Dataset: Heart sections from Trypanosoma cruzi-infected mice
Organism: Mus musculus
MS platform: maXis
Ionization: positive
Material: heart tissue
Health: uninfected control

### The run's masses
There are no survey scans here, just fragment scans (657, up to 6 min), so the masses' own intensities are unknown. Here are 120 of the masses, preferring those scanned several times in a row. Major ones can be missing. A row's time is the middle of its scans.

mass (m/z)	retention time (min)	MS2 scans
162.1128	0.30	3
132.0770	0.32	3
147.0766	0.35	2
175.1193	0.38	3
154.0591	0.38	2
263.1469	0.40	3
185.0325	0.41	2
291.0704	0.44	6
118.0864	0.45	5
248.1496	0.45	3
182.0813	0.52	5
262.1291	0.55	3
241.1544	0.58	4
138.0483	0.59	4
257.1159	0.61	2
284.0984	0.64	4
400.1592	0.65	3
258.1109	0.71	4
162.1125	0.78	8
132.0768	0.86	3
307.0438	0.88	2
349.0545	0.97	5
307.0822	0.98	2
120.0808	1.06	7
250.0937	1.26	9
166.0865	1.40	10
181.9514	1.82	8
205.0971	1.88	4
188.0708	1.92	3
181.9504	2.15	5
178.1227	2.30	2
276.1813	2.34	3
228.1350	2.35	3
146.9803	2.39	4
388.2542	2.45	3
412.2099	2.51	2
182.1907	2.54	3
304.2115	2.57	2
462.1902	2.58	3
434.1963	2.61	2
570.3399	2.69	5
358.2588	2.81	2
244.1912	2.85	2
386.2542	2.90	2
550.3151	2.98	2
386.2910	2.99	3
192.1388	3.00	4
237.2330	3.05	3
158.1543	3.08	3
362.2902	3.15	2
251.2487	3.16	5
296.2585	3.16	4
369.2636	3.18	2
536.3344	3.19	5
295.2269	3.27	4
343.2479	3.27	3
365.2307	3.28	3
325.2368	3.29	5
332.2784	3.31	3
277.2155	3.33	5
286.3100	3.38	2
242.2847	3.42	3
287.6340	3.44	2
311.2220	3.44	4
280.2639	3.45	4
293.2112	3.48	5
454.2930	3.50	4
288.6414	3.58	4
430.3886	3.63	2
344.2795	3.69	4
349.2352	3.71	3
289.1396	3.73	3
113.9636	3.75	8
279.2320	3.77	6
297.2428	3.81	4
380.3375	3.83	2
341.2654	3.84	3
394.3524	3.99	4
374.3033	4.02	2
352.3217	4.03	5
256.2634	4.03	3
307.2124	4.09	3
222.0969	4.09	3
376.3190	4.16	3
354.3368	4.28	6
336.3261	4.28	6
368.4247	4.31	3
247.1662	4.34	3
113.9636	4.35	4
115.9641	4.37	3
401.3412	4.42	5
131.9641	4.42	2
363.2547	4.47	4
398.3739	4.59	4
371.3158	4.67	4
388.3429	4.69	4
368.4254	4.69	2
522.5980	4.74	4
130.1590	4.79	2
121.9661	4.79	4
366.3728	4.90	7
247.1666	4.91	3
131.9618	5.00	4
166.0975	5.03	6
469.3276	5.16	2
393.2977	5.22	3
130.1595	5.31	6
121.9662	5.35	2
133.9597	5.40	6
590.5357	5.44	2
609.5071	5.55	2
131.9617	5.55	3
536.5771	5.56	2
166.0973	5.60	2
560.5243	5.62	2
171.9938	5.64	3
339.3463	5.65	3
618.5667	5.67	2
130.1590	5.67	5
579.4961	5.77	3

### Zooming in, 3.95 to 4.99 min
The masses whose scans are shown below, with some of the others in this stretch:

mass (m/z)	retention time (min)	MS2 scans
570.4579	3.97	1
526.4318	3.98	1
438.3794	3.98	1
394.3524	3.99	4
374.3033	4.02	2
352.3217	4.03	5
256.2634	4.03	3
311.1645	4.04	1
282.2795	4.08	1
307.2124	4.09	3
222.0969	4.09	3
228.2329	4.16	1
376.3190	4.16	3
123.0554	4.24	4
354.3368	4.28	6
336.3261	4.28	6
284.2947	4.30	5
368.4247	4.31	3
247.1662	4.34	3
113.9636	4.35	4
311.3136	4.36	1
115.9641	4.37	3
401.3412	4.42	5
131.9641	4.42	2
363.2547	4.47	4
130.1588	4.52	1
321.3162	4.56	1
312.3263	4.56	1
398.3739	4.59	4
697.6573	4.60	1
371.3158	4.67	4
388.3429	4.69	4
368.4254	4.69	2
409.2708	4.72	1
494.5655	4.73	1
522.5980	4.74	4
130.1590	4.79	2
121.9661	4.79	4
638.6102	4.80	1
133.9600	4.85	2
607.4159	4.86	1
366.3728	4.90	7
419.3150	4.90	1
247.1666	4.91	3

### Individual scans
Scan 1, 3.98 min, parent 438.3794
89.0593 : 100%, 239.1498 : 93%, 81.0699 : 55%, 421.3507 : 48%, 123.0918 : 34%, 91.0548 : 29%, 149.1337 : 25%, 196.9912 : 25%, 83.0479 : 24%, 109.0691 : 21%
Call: Precursor loses NH3 to 421.3507. Fragments with one fitting formula: 149.1337 C11H17+, 123.0918 C7H11N2+, 91.0548 C7H7+, 89.0593 C4H9O2+. Often a marker: 91.0548 (benzyl or tropylium), 89.0593 (polyethylene glycol unit); isomers are possible. No formula scored well. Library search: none.

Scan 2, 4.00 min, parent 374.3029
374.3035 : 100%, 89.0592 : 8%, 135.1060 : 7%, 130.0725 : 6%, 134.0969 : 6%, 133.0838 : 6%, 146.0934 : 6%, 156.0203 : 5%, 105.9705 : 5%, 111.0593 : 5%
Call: Composition C22H41NNaO2+; not identified further. This ion alone may not settle the call.

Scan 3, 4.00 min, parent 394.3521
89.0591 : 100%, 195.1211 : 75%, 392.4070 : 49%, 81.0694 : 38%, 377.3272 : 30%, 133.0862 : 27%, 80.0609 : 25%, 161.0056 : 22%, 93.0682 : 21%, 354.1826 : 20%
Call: Precursor loses NH3 to 377.3272. Fragments with one fitting formula: 89.0591 C4H9O2+. Often a marker: 89.0591 (polyethylene glycol unit); isomers are possible. No formula scored well. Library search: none.

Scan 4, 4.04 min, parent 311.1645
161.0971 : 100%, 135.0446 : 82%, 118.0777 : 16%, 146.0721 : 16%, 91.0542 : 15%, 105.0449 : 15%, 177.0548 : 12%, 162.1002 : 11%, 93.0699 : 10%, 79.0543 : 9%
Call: [M+H]+ of C20H22O3. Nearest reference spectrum Avobenzone, COc1ccc(C(=O)CC(=O)c2ccc(C(C)(C)C)cc2)cc1; the fit is partial, so an isomer is as likely.
Peak formulas, by exact mass: m/z 79.0543 C6H7+; m/z 91.0542 C7H7+; m/z 93.0699 C7H9+; m/z 135.0446 C8H7O2+; m/z 161.0971 C11H13O+; m/z 177.0548 C10H9O3+

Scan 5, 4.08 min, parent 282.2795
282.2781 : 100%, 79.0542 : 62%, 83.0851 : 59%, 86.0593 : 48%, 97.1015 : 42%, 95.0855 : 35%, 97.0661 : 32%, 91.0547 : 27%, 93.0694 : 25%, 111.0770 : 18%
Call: Composition C18H36NO+; not identified further. Confidence 0.96.
Peak formulas, by exact mass: m/z 79.0542 C6H7+; m/z 83.0851 C6H11+; m/z 86.0593 C4H8NO+; m/z 91.0547 C7H7+; m/z 93.0694 C7H9+; m/z 95.0855 C7H11+; m/z 97.0661 C6H9O+; m/z 97.1015 C7H13+; m/z 282.2781 precursor

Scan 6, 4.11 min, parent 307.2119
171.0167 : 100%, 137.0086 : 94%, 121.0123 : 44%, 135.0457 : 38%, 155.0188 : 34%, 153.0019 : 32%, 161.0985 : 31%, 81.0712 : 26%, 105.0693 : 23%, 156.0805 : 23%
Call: Fragments with one fitting formula: 81.0712 C6H9+. No formula scored well. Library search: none.

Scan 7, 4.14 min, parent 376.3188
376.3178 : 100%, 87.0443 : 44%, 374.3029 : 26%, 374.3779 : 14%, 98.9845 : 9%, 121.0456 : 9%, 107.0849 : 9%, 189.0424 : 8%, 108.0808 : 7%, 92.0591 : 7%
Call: Fragments with one fitting formula: 108.0808 C7H10N+, 87.0443 C4H7O2+. No formula scored well. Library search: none.

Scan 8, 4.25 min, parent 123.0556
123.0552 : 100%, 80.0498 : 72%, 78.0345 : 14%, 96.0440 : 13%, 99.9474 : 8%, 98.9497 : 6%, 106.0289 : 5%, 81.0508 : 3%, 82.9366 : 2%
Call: [M+H]+ of C6H6N2O, probably Nicotinamide, NC(=O)c1cccnc1. Confidence 0.89. Likely class: Pyridines and derivatives. This scan alone may not settle the call.
Possible structures for C6H6N2O [M+H]+ (probability): 0.89 Nicotinamide, NC(=O)c1cccnc1; 0.11 not listed
Peak formulas, by exact mass: m/z 78.0345 C5H4N+; m/z 80.0498 C5H6N+; m/z 96.0440 C5H6NO+; m/z 106.0289 C6H4NO+; m/z 123.0552 precursor

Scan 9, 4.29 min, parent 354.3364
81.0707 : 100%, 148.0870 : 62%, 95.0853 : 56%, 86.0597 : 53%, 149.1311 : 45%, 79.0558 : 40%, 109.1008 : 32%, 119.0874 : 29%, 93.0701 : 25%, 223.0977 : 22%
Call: Composition C22H44NO2+; not identified further. This scan alone may not settle the call.

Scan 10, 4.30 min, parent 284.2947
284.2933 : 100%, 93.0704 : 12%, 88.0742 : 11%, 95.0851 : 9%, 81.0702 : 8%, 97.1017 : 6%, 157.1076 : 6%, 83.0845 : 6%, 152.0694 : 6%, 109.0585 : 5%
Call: Best ion formula, uncertain: C18H38NO+.

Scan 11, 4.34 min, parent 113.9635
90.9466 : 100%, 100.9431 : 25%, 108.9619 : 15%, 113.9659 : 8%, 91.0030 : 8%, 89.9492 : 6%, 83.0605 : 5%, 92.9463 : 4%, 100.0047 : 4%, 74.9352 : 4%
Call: Likely inorganic or metal-containing ion. Confidence 0.80.

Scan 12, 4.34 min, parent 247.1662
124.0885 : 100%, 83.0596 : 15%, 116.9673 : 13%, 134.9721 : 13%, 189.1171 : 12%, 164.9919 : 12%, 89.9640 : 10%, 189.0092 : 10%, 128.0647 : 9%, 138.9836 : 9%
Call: Possibly a dimer of the ion at 124.0885. No formula scored well. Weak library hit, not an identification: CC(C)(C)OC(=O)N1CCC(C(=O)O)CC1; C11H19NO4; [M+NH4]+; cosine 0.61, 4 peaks.

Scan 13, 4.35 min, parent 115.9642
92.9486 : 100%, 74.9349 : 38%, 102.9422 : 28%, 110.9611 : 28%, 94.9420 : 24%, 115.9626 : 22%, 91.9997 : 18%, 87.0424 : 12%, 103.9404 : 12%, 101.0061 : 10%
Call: Likely inorganic or metal-containing ion. Confidence 0.80.

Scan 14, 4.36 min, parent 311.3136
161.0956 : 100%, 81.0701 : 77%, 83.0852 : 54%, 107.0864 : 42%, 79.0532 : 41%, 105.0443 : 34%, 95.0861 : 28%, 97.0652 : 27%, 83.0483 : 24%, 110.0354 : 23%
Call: Fragments with one fitting formula: 107.0864 C8H11+, 95.0861 C7H11+, 83.0852 C6H11+, 81.0701 C6H9+. No formula scored well. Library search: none.

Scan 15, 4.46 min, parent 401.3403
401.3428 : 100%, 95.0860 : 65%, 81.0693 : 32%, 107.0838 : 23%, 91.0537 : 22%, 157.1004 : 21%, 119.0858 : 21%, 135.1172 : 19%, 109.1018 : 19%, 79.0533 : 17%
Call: Likely formula C27H44O2 ([M+H]+, ion C27H45O2+). Confidence 0.84.
Possible structures for C27H44O2 [M+H]+ (probability): 0.12 CC(C)CCCC(C)C1CCC2C3CC(O)C4CC(=O)C=CC4(C)C3CCC12C; 0.11 alfacalcidol, C=C1C(=CC=C2CCCC3(C)C2CCC3C(C)CCCC(C)C)CC(O)CC1O; 0.10 7-alpha-hydroxy-4-cholesten-3-one, CC(C)CCCC(C)C1CCC2C3C(O)CC4=CC(=O)CCC4(C)C3CCC12C; 0.67 not listed
Peak formulas, by exact mass: m/z 79.0533 C6H7+; m/z 81.0693 C6H9+; m/z 91.0537 C7H7+; m/z 95.0860 C7H11+; m/z 109.1018 C8H13+; m/z 119.0858 C9H11+; m/z 135.1172 C10H15+; m/z 157.1004 C12H13+; m/z 401.3428 precursor

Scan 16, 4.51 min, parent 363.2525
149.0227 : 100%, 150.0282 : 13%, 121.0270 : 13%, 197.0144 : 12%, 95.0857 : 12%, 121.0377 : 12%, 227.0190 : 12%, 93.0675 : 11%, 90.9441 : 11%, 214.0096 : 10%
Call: Likely Diheptyl phthalate, CCCCCCCOC(=O)c1ccccc1C(=O)OCCCCCCC or a close isomer (C22H34O4, [M+H]+). Confidence 0.89.
Possible structures for C22H34O4 [M+H]+ (probability): 0.08 Diheptyl phthalate, CCCCCCCOC(=O)c1ccccc1C(=O)OCCCCCCC; 0.06 2-O-heptan-4-yl 1-O-heptyl benzene-1,2-dicarboxylate, CCCCCCCOC(=O)c1ccccc1C(=O)OC(CCC)CCC; 0.05 2-O-heptan-3-yl 1-O-heptyl benzene-1,2-dicarboxylate, CCCCCCCOC(=O)c1ccccc1C(=O)OC(CC)CCCC; 0.05 2-tetradecoxycarbonylbenzoic acid, CCCCCCCCCCCCCCOC(=O)c1ccccc1C(=O)O; 0.05 Hexyl octyl phthalate, CCCCCCCCOC(=O)c1ccccc1C(=O)OCCCCCC; 0.71 not listed
Peak formulas, by exact mass: m/z 95.0857 C7H11+; m/z 121.0270 C7H5O2+; m/z 149.0227 C8H5O3+

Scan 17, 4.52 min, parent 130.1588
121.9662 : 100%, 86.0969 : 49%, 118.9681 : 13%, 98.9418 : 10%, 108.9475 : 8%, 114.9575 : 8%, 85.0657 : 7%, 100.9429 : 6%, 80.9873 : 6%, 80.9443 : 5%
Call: Composition C8H20N+; not identified further. Much of the strong signal is not assigned to this ion.

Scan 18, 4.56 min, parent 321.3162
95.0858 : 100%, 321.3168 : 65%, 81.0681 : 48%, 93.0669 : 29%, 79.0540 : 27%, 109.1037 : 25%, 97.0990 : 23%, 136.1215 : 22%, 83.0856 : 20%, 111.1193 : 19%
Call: Fragments with one fitting formula: 95.0858 C7H11+, 83.0856 C6H11+. No formula scored well. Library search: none.

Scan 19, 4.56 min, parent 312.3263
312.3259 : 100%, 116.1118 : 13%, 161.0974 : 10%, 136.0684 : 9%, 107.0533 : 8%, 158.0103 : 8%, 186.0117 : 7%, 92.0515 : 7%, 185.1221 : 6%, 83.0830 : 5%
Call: No formula scored well. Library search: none.

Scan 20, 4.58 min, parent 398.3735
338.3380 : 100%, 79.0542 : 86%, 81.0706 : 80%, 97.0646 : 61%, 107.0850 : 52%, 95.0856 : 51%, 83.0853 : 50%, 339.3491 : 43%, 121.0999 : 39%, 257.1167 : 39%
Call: Fragments with one fitting formula: 83.0853 C6H11+, 81.0706 C6H9+. No formula scored well. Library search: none.

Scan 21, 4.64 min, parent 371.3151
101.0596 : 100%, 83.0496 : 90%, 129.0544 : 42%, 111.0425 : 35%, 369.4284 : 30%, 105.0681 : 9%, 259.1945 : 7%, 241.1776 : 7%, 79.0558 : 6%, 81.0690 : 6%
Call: Composition C22H43O4+; not identified further. Confidence 0.96.
Peak formulas, by exact mass: m/z 79.0558 C6H7+; m/z 81.0690 C6H9+; m/z 83.0496 C5H7O+; m/z 101.0596 C5H9O2+; m/z 111.0425 C6H7O2+; m/z 129.0544 C6H9O3+; m/z 241.1776 C14H25O3+

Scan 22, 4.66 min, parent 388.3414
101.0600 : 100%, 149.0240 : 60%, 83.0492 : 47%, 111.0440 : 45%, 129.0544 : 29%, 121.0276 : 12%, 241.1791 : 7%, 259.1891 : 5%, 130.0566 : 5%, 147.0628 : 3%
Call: Composition C22H46NO4+; not identified further. This ion alone may not settle the call. Confidence 0.98.
Peak formulas, by exact mass: m/z 83.0492 C5H7O+; m/z 101.0600 C5H9O2+; m/z 111.0440 C6H7O2+; m/z 129.0544 C6H9O3+; m/z 259.1891 C14H27O4+

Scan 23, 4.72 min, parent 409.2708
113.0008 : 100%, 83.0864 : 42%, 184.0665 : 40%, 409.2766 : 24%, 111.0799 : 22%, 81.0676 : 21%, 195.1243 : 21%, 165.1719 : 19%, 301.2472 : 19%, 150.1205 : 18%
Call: Composition C22H42KO4+; not identified further. This ion alone may not settle the call. Much of the strong signal is not assigned to this ion.

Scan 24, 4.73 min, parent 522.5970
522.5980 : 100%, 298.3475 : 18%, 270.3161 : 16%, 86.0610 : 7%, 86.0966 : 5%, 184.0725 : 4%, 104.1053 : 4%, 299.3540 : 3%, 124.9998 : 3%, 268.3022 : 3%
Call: Composition C36H76N+; not identified further. Confidence 0.90.
Peak formulas, by exact mass: m/z 86.0966 C5H12N+; m/z 268.3022 C18H38N+; m/z 270.3161 C18H40N+; m/z 298.3475 C20H44N+; m/z 522.5980 precursor

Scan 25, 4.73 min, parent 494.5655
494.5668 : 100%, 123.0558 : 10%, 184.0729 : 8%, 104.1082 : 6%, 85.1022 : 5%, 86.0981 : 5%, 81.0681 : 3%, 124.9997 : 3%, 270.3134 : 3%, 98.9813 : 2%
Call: Fragments with one fitting formula: 104.1082 C5H14NO+, 85.1022 C6H13+. Often a marker: 104.1082 (choline); isomers are possible. No formula scored well. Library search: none.

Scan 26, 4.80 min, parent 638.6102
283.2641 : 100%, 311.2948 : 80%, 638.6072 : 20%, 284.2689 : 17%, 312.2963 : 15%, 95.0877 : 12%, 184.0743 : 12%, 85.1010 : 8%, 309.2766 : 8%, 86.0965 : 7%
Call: Composition C40H80NO4+; not identified further. Confidence 0.95.
Peak formulas, by exact mass: m/z 85.1010 C6H13+; m/z 283.2641 C18H35O2+; m/z 309.2766 C20H37O2+; m/z 311.2948 C20H39O2+; m/z 638.6072 precursor

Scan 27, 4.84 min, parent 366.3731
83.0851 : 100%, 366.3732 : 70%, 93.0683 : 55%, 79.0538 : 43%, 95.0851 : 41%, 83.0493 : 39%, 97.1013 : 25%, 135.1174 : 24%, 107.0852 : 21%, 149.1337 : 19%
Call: Best ion formula, uncertain: C24H48NO+. This scan alone may not settle the call. Confidence 0.80.
Peak formulas, by exact mass: m/z 79.0538 C6H7+; m/z 83.0493 C5H7O+; m/z 83.0851 C6H11+; m/z 93.0683 C7H9+; m/z 95.0851 C7H11+; m/z 97.1013 C7H13+; m/z 107.0852 C8H11+; m/z 135.1174 C10H15+; m/z 149.1337 C11H17+; m/z 366.3732 precursor

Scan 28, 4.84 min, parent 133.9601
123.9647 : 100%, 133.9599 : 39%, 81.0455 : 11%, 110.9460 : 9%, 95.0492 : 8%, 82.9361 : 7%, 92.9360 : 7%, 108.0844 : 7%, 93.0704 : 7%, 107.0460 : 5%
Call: No formula scored well. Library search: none.

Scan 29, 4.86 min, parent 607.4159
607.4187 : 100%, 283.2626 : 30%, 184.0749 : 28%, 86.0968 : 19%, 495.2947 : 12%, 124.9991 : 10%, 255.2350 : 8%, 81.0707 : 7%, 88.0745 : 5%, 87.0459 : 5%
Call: Fragments with one fitting formula: 88.0745 C4H10NO+, 86.0968 C5H12N+, 81.0707 C6H9+. No formula scored well. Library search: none.

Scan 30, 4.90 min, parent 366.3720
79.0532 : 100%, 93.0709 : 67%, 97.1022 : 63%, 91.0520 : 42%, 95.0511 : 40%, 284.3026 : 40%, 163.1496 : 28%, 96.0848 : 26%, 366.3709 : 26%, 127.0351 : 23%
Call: Best ion formula, uncertain: C24H48NO+. This scan alone may not settle the call. Much of the strong signal is not assigned to this ion.

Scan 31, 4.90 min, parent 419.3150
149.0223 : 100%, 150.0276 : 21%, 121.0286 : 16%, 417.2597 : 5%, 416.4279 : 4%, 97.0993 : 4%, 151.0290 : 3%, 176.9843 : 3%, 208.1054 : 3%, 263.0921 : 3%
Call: Tentatively Diisononyl phthalate, CC(C)CCCCCCOC(=O)c1ccccc1C(=O)OCCCCCCC(C)C or a related isomer (C26H42O4, [M+H]+). Confidence 0.58.
Peak formulas, by exact mass: m/z 121.0286 C7H5O2+; m/z 149.0223 C8H5O3+

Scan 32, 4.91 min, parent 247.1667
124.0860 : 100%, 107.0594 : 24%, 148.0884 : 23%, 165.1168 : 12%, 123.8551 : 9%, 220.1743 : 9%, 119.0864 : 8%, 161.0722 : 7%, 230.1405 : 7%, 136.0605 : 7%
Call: Best ion formula, uncertain: C12H19N6+. Confidence 0.74.
Peak formulas, by exact mass: m/z 107.0594 C6H7N2+; m/z 124.0860 C6H10N3+; m/z 136.0605 C5H6N5+; m/z 148.0884 C8H10N3+; m/z 230.1405 C12H16N5+

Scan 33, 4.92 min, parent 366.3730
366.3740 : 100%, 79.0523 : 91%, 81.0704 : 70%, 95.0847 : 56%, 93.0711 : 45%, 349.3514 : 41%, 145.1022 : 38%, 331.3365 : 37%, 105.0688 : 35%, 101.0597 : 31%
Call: Best ion formula, uncertain: C24H48NO+. This scan alone may not settle the call. Much of the strong signal is not assigned to this ion.

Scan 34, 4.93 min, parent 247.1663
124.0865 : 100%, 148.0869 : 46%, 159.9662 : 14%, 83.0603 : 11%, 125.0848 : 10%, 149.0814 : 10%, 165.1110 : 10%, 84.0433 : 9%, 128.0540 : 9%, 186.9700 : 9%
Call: Composition C12H19N6+; not identified further. This scan alone may not settle the call. Confidence 0.95.
Peak formulas, by exact mass: m/z 83.0603 C4H7N2+; m/z 124.0865 C6H10N3+; m/z 148.0869 C8H10N3+; m/z 149.0814 C7H9N4+

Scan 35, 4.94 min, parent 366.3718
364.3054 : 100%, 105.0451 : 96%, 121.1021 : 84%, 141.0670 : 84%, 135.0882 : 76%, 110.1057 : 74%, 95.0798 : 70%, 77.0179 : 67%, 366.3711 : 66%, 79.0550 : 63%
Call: Best ion formula, uncertain: C24H48NO+. This scan alone may not settle the call. Much of the strong signal is not assigned to this ion.

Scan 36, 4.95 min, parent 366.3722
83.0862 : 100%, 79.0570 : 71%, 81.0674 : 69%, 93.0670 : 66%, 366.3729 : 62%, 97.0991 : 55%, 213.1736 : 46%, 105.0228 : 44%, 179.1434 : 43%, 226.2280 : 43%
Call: Best ion formula, uncertain: C24H48NO+. This scan alone may not settle the call. Much of the strong signal is not assigned to this ion.

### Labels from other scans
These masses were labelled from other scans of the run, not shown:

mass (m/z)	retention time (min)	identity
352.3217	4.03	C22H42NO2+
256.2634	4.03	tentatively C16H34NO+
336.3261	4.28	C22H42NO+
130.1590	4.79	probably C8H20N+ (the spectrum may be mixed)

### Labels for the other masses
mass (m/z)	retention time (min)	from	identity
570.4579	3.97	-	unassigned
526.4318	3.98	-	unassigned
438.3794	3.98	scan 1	unassigned
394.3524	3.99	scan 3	unassigned
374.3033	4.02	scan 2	probably C22H41NNaO2+
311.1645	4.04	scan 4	tentatively Avobenzone or an isomer, C20H22O3 [M+H]+
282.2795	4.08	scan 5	C18H36NO+
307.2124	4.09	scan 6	unassigned
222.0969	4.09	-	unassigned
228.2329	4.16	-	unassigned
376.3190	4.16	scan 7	unassigned
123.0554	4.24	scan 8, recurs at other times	likely Nicotinamide, C6H6N2O [M+H]+ (perhaps background, or a peak's tail)
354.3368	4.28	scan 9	probably C22H44NO2+
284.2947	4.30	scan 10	tentatively C18H38NO+
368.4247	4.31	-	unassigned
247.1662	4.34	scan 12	unassigned
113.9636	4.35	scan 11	probably an inorganic or metal-containing ion
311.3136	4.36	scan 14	unassigned
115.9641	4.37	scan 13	probably an inorganic or metal-containing ion
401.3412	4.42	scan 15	probably C27H44O2 [M+H]+
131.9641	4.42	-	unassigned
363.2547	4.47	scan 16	likely Diheptyl phthalate or an isomer, C22H34O4 [M+H]+, usually a lab contaminant
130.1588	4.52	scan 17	probably C8H20N+ (the spectrum may be mixed)
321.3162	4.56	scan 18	unassigned
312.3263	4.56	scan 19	unassigned
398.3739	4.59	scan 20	unassigned
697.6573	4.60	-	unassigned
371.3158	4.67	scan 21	C22H43O4+
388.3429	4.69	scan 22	probably C22H46NO4+
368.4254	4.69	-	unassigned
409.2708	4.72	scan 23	probably C22H42KO4+ (the spectrum may be mixed)
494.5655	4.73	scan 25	unassigned
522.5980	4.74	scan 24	C36H76N+
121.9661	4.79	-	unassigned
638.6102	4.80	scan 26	C40H80NO4+
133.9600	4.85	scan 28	unassigned
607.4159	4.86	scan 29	unassigned
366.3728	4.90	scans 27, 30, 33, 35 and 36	tentatively C24H48NO+
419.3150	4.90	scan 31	tentatively Diisononyl phthalate or an isomer, C26H42O4 [M+H]+, usually a lab contaminant
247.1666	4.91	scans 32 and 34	tentatively C12H19N6+